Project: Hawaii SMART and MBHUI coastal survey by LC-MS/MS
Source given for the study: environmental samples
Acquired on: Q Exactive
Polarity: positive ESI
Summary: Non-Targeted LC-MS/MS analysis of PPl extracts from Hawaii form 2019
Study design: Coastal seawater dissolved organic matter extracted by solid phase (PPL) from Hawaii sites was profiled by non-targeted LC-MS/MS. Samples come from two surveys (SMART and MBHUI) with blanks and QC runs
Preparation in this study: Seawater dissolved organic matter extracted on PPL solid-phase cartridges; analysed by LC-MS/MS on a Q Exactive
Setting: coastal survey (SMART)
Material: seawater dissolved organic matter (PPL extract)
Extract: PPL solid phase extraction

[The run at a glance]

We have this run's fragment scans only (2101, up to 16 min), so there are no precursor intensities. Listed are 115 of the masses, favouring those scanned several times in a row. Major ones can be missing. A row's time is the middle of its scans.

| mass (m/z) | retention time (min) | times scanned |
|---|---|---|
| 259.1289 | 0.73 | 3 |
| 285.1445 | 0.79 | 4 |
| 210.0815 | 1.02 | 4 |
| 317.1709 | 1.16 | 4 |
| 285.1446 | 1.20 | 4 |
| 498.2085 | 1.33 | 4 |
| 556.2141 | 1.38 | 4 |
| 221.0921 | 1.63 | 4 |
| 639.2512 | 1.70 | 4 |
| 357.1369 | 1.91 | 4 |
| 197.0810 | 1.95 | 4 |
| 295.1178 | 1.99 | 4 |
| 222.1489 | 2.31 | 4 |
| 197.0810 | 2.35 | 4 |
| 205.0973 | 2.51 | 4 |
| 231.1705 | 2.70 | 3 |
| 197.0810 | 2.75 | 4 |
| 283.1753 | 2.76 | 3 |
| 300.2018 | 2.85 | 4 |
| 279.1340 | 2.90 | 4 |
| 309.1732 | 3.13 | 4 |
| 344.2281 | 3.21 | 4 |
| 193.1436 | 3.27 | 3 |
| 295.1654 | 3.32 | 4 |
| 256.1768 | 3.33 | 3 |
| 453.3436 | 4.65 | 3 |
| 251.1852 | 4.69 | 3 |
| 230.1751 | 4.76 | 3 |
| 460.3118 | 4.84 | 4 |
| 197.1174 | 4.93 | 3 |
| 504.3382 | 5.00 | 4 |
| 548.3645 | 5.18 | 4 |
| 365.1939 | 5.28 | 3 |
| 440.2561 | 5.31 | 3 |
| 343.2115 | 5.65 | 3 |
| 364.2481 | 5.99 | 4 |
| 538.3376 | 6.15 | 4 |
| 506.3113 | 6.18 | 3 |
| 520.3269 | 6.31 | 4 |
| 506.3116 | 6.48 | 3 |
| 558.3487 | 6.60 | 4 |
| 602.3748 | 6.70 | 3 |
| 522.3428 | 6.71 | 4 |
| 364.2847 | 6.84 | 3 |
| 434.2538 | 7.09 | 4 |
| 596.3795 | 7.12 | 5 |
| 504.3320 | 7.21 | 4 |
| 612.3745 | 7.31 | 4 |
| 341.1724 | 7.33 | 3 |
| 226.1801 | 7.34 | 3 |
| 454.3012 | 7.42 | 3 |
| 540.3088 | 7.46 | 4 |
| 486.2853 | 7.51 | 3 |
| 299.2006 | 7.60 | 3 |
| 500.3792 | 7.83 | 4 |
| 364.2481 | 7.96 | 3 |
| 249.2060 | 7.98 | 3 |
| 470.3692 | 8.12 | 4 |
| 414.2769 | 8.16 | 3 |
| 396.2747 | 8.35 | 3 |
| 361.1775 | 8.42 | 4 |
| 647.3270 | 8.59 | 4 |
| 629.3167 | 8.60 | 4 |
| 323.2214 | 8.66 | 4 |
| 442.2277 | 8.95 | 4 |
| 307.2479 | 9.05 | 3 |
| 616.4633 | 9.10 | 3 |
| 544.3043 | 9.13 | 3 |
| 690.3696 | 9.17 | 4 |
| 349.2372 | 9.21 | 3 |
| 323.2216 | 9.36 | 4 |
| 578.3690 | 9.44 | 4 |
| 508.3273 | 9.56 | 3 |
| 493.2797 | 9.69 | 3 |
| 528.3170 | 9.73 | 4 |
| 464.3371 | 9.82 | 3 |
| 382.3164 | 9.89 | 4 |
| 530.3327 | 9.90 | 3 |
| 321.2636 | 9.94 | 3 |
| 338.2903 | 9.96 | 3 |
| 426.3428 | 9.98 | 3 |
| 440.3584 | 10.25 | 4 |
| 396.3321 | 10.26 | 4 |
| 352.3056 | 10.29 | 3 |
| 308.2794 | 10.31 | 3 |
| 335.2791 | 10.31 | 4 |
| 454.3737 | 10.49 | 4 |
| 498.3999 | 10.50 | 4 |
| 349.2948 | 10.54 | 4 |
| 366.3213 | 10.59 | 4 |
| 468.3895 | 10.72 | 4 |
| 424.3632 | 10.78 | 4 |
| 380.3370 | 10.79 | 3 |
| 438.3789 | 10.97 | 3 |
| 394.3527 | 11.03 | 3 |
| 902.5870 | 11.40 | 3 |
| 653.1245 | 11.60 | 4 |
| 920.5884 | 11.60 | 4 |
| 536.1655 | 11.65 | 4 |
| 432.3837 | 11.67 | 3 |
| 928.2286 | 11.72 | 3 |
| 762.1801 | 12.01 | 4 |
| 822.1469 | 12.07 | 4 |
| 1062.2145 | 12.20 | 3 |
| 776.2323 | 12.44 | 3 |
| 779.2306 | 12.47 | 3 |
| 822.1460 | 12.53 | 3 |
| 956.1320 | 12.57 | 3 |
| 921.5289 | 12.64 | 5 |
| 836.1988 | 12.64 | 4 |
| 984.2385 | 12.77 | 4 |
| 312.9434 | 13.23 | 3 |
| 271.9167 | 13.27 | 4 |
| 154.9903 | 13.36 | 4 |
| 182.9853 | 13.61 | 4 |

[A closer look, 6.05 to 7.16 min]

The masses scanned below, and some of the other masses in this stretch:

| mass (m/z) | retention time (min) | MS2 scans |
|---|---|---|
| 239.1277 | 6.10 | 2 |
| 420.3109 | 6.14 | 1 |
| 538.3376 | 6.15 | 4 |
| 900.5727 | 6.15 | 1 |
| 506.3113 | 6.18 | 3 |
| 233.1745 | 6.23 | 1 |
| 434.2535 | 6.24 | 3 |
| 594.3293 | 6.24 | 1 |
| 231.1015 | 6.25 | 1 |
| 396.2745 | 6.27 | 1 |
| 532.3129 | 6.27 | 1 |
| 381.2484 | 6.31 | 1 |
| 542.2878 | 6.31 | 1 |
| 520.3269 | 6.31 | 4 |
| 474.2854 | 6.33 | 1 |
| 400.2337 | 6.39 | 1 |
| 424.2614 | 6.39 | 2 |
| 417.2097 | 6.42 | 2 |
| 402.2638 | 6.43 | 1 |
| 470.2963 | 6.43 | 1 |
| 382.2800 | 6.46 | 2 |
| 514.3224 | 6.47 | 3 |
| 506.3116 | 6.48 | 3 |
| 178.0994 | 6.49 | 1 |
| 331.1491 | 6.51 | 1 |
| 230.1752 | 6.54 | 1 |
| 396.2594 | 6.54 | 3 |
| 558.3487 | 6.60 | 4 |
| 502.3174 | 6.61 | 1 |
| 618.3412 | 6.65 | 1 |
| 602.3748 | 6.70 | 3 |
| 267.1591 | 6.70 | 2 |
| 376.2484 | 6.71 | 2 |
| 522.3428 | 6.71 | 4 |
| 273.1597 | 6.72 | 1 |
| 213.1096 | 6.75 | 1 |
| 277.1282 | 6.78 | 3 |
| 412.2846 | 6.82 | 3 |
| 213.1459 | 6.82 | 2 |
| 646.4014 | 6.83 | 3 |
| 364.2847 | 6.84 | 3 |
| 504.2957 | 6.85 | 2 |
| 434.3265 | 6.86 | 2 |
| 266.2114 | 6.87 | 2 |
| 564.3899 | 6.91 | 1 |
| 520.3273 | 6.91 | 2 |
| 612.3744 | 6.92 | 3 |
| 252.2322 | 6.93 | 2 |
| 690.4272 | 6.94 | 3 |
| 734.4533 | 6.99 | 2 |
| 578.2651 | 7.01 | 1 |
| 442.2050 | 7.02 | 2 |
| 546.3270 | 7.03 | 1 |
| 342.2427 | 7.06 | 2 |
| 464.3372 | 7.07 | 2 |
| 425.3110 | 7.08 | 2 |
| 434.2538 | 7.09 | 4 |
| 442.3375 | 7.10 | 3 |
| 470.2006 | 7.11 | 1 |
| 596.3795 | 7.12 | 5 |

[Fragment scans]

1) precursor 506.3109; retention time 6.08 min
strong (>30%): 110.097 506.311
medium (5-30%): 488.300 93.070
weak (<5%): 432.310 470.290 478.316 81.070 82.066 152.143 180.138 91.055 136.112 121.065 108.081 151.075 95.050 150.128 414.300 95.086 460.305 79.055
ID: Best ion formula, uncertain: C28H44NO7+. (p = 0.86).
Peak formulas, by exact mass: 93.070 C7H9+; 110.097 C7H12N+; 506.311 precursor

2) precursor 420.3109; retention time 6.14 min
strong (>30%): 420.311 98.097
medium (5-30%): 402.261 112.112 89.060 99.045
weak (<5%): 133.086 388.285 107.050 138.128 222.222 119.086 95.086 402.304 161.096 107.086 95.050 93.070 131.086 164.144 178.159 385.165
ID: C25H42NO4+; most likely C25H41NO4 as [M+H]+. No structure assigned. (p = 0.87).
Peak formulas, by exact mass: 98.097 C6H12N+; 99.045 C5H7O2+; 107.050 C7H7O+; 112.112 C7H14N+; 119.086 C9H11+; 138.128 C9H16N+; 222.222 C15H28N+; 388.285 C24H38NO3+ (loss of CH4O); 420.311 precursor

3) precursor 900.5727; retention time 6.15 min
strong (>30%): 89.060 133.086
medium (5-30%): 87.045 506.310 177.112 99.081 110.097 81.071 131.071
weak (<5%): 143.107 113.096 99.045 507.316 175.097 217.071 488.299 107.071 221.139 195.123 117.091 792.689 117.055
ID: Best ion formula, uncertain: C40H86NO20+. (p = 0.51).
Peak formulas, by exact mass: 81.071 C6H9+; 87.045 C4H7O2+; 89.060 C4H9O2+; 99.081 C6H11O+; 131.071 C6H11O3+; 133.086 C6H13O3+; 143.107 C8H15O2+; 177.112 C8H17O4+

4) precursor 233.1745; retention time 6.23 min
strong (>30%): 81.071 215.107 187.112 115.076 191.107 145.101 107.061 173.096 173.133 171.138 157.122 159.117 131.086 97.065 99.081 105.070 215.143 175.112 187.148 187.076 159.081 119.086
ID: The ion is C12H25O4+. This scan alone may not settle the call.

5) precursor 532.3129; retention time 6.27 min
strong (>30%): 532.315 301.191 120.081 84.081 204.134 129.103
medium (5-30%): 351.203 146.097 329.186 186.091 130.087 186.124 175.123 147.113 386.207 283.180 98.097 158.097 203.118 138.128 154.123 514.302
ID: C27H42N5O6+; most likely C27H41N5O6 as [M+H]+. No structure assigned. (p = 0.81).
Peak formulas, by exact mass: 84.081 C5H10N+; 98.097 C6H12N+; 120.081 C8H10N+; 129.103 C6H13N2O+; 130.087 C6H12NO2+; 138.128 C9H16N+; 146.097 C10H12N+; 147.113 C6H15N2O2+; 154.123 C9H16NO+; 158.097 C11H12N+; 175.123 C11H15N2+; 186.091 C12H12NO+; 186.124 C8H16N3O2+; 203.118 C12H15N2O+; 204.134 C8H18N3O3+; 283.180 C18H23N2O+; 301.191 C18H25N2O2+; 329.186 C19H25N2O3+; 351.203 C17H27N4O4+; 532.315 precursor

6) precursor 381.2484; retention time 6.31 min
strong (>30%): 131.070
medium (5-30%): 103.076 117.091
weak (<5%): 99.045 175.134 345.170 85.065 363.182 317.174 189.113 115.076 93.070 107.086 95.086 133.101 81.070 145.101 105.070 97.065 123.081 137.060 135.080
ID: Best ion formula, uncertain: C18H37O8+. (p = 0.59).
Peak formulas, by exact mass: 103.076 C5H11O2+; 117.091 C6H13O2+; 131.070 C6H11O3+

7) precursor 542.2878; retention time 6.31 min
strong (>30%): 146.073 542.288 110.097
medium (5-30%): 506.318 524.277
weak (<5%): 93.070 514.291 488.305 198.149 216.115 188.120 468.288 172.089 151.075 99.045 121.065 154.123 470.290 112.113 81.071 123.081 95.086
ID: By mass alone: 110.097 C7H12N+.

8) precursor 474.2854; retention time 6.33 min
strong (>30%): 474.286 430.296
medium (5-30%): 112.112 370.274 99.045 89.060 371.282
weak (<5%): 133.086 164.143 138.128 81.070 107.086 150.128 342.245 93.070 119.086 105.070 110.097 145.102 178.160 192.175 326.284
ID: Best ion formula, uncertain: C27H40NO6+. (p = 0.60).
Peak formulas, by exact mass: 81.070 C6H9+; 93.070 C7H9+; 99.045 C5H7O2+; 105.070 C8H9+; 107.086 C8H11+; 110.097 C7H12N+; 112.112 C7H14N+; 119.086 C9H11+; 138.128 C9H16N+; 145.102 C11H13+; 150.128 C10H16N+; 164.143 C11H18N+; 178.160 C12H20N+; 192.175 C13H22N+; 326.284 C23H36N+; 342.245 C22H32NO2+; 370.274 C24H36NO2+; 430.296 C26H40NO4+ (loss of CO2); 474.286 precursor

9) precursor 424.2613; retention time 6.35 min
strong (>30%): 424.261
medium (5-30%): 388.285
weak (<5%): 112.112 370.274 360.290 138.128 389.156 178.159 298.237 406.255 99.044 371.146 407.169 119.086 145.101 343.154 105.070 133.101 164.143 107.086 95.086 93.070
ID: Precursor loses HCl to 388.285. By mass alone: 138.128 C9H16N+, 133.101 C10H13+, 119.086 C9H11+, 112.112 C7H14N+, 107.086 C8H11+, 105.070 C8H9+, 99.044 C5H7O2+, 95.086 C7H11+, 93.070 C7H9+. Formula candidates: C24H39ClNO3+, score 0.19.

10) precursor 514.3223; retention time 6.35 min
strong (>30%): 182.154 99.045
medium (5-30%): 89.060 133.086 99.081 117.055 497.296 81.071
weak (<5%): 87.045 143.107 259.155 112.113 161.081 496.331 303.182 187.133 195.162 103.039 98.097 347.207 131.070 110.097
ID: The ion is C23H48NO11+. This scan alone may not settle the call. (p = 0.96).
Peak formulas, by exact mass: 81.071 C6H9+; 87.045 C4H7O2+; 89.060 C4H9O2+; 99.045 C5H7O2+; 99.081 C6H11O+; 117.055 C5H9O3+; 133.086 C6H13O3+; 182.154 C11H20NO+; 497.296 C23H45O11+ (loss of NH3)

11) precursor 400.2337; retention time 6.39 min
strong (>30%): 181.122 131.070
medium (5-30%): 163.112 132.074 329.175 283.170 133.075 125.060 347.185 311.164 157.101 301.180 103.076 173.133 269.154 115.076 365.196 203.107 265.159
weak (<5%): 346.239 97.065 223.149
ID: Best ion formula, uncertain: C20H34NO7+. This scan alone may not settle the call. (p = 0.72).
Peak formulas, by exact mass: 97.065 C6H9O+; 103.076 C5H11O2+; 115.076 C6H11O2+; 125.060 C7H9O2+; 131.070 C6H11O3+; 157.101 C12H13+; 163.112 C11H15O+; 173.133 C13H17+; 181.122 C11H17O2+; 203.107 C13H15O2+; 223.149 C17H19+; 265.159 C19H21O+; 269.154 C18H21O2+; 283.170 C19H23O2+; 301.180 C19H25O3+; 311.164 C20H23O3+; 347.185 C20H27O5+ (loss of 2 H2O + NH3); 365.196 C20H29O6+ (loss of H2O + NH3)

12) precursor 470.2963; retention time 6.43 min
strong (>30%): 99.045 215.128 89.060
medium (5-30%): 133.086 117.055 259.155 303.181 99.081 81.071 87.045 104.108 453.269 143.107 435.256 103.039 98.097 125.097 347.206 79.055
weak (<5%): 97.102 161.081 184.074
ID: C21H44NO10+; most likely C21H40O10 as [M+NH4]+. No structure assigned. (p = 0.87).
Peak formulas, by exact mass: 79.055 C6H7+; 81.071 C6H9+; 87.045 C4H7O2+; 89.060 C4H9O2+; 97.102 C7H13+; 99.045 C5H7O2+; 99.081 C6H11O+; 103.039 C4H7O3+; 117.055 C5H9O3+; 125.097 C8H13O+; 133.086 C6H13O3+; 143.107 C8H15O2+; 161.081 C7H13O4+; 215.128 C11H19O4+

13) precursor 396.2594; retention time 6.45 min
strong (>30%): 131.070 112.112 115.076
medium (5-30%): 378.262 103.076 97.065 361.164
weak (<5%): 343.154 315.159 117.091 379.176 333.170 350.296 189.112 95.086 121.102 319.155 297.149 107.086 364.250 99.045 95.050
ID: Best ion formula, uncertain: C18H38NO8+. (p = 0.65).
Peak formulas, by exact mass: 97.065 C6H9O+; 103.076 C5H11O2+; 115.076 C6H11O2+; 117.091 C6H13O2+; 131.070 C6H11O3+

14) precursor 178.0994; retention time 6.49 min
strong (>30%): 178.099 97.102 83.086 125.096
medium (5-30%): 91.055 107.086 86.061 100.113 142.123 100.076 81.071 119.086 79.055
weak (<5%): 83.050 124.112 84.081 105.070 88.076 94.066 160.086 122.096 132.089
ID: [M+H]+ of C8H16ClNO; best candidate, uncertain: 8-chlorooctanamide, NC(=O)CCCCCCCCl. (p = 0.64). Class: Fatty Acyls.
Peak formulas, by exact mass: 79.055 C6H7+; 81.071 C6H9+; 83.086 C6H11+ (loss of C2H6ClNO); 86.061 C4H8NO+ (loss of C4H9Cl); 97.102 C7H13+ (loss of CH4ClNO); 100.076 C5H10NO+ (loss of C3H7Cl); 100.113 C6H14N+ (loss of C2H3ClO); 142.123 C8H16NO+ (loss of HCl); 178.099 precursor
Candidates for C8H16ClNO [M+H]+, with the chance of each: 8-chlorooctanamide, NC(=O)CCCCCCCCl, p=0.64; something else, p=0.36

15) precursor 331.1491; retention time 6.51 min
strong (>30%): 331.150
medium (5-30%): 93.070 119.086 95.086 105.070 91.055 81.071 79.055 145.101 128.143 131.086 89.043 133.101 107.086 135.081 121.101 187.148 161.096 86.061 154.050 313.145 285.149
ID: By mass alone: 161.096 C11H13O+, 145.101 C11H13+, 135.081 C9H11O+, 133.101 C10H13+, 131.086 C10H11+, 128.143 C8H18N+, 121.101 C9H13+, 119.086 C9H11+, 107.086 C8H11+, 105.070 C8H9+, 95.086 C7H11+, 93.070 C7H9+, 91.055 C7H7+, 86.061 C4H8NO+, 81.071 C6H9+, 79.055 C6H7+. Formula candidates: C14H23N2O7+, score 0.11.

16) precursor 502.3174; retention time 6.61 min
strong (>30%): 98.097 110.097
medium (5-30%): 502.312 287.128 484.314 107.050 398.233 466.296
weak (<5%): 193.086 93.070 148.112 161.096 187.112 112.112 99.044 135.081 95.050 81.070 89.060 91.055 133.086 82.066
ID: C29H44NO6+; most likely C29H43NO6 as [M+H]+. No structure assigned. (p = 0.77).
Peak formulas, by exact mass: 93.070 C7H9+; 98.097 C6H12N+; 107.050 C7H7O+; 110.097 C7H12N+; 193.086 C11H13O3+; 287.128 C17H19O4+; 398.233 C24H32NO4+; 466.296 C29H40NO4+ (loss of 2 H2O); 502.312 precursor

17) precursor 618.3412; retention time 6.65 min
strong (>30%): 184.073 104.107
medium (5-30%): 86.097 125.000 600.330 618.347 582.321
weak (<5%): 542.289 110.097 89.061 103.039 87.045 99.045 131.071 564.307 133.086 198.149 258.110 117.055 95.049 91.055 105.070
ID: C30H53NO10P+; most likely C30H52NO10P as [M+H]+. No structure assigned. (p = 0.74). Class: Glycerophospholipids.
Peak formulas, by exact mass: 86.097 C5H12N+; 104.107 C5H14NO+; 125.000 C2H6O4P+; 184.073 C5H15NO4P+; 542.289 C27H45NO8P+ (loss of C3H8O2); 582.321 C30H49NO8P+ (loss of 2 H2O); 600.330 C30H51NO9P+ (loss of H2O); 618.347 precursor

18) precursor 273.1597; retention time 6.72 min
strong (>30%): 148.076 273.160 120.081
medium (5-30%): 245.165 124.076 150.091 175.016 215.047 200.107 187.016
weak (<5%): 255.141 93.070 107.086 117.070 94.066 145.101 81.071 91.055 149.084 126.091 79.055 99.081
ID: Best ion formula, uncertain: C16H21N2O2+. This spectrum alone may not be enough to confirm it. (p = 0.54).
Peak formulas, by exact mass: 120.081 C8H10N+; 124.076 C7H10NO+; 148.076 C9H10NO+; 150.091 C9H12NO+; 200.107 C13H14NO+ (loss of C3H7NO); 245.165 C15H21N2O+ (loss of CO); 273.160 precursor

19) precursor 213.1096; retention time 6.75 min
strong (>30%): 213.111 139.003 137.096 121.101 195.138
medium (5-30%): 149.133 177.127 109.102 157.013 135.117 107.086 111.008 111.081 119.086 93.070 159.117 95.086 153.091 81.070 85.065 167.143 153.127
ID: By mass alone: 85.065 C5H9O+.

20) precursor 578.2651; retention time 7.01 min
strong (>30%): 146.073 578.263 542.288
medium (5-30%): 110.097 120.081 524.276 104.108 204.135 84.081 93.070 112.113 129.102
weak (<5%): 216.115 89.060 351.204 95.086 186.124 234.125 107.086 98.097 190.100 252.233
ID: By mass alone: 129.102 C6H13N2O+, 120.081 C8H10N+, 112.113 C7H14N+, 110.097 C7H12N+, 104.108 C5H14NO+, 93.070 C7H9+, 84.081 C5H10N+.

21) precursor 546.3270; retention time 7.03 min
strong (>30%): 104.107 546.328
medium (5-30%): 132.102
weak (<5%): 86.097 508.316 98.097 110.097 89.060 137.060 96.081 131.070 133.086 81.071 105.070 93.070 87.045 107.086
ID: By mass alone: 132.102 C6H14NO2+, 104.107 C5H14NO+. Formula candidates: C27H48NO10+, score 0.83.

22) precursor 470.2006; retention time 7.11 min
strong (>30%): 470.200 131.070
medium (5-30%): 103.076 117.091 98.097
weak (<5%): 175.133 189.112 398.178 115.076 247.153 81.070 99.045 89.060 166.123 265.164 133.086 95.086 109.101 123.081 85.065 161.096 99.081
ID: By mass alone: 131.070 C6H11O3+, 117.091 C6H13O2+, 103.076 C5H11O2+, 98.097 C6H12N+.

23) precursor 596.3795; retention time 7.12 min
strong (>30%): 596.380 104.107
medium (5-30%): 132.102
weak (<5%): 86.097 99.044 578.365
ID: Formula candidates: C32H54NO9+, score 0.88. Under C32H54NO9+: fragments: 132.102 C6H14NO2+, 104.107 C5H14NO+, 86.097 C5H12N+.

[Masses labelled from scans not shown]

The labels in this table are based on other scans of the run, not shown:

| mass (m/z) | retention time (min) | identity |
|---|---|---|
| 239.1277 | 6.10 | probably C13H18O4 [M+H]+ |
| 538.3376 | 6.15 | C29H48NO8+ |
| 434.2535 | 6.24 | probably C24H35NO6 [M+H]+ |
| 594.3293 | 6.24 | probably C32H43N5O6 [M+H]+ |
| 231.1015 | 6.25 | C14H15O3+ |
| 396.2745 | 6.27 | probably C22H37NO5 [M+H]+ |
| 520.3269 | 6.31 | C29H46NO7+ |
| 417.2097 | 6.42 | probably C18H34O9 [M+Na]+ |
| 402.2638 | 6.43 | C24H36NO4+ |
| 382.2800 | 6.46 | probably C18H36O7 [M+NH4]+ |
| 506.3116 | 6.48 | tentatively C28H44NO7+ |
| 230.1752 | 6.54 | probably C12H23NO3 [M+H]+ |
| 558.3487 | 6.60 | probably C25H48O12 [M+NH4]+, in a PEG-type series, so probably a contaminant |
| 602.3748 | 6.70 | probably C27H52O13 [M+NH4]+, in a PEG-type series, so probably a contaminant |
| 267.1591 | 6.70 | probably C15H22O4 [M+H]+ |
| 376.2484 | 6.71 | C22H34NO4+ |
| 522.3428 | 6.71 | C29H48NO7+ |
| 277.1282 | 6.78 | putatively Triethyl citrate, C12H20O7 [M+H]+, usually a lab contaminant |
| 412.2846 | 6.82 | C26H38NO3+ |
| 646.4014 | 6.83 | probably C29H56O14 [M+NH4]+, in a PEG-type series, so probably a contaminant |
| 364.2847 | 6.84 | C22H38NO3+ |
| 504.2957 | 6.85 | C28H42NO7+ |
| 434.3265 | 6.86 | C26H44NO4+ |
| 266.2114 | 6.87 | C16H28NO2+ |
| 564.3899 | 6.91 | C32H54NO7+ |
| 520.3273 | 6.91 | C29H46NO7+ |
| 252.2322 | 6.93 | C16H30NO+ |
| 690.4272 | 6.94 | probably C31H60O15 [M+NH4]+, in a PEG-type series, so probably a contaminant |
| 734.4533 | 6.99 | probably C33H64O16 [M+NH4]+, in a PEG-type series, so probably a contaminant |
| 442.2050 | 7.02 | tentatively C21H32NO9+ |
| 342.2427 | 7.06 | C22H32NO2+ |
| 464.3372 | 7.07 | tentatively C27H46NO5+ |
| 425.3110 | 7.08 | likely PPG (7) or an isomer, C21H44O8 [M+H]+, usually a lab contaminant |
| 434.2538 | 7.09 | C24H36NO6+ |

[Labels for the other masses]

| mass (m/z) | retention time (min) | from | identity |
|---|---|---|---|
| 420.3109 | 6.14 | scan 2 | probably C25H41NO4 [M+H]+ |
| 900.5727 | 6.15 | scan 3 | tentatively C40H86NO20+, in a PEG-type series, so probably a contaminant |
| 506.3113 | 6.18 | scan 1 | tentatively C28H44NO7+ |
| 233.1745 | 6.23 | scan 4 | probably C12H25O4+ |
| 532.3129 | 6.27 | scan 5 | probably C27H41N5O6 [M+H]+ |
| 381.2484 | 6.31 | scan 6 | tentatively C18H37O8+ |
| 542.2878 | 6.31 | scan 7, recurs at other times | unknown (perhaps background, or a peak's tail) |
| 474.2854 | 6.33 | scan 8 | tentatively C27H40NO6+ |
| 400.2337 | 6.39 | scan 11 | tentatively C20H34NO7+ |
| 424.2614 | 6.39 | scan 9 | unknown |
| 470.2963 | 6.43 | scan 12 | probably C21H40O10 [M+NH4]+, in a PEG-type series, so probably a contaminant |
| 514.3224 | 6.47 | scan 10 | probably C23H48NO11+, in a PEG-type series, so probably a contaminant |
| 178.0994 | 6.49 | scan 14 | tentatively 8-chlorooctanamide, C8H16ClNO [M+H]+ |
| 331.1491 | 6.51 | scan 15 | unknown |
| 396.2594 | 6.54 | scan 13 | tentatively C18H38NO8+ |
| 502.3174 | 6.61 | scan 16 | probably C29H43NO6 [M+H]+ |
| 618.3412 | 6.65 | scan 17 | probably C30H52NO10P [M+H]+ |
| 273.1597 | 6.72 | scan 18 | tentatively C16H21N2O2+ |
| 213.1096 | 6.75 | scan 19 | unknown |
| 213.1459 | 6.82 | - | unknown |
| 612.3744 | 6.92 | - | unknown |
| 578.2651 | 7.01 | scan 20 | unknown |
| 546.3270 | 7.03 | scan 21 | unknown |
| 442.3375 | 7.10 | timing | probably [M+NH4]+ of the molecule that gives 425.3110 (likely PPG (7) or an isomer), usually a lab contaminant |
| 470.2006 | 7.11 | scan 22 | unknown |
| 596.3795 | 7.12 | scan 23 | unknown |

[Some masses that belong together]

- At 7.08 min, 2 masses probably come from one molecule, likely PPG (7) or an isomer (C21H44O8), usually a lab contaminant: 425.3110 [M+H]+ and 442.3375 [M+NH4]+.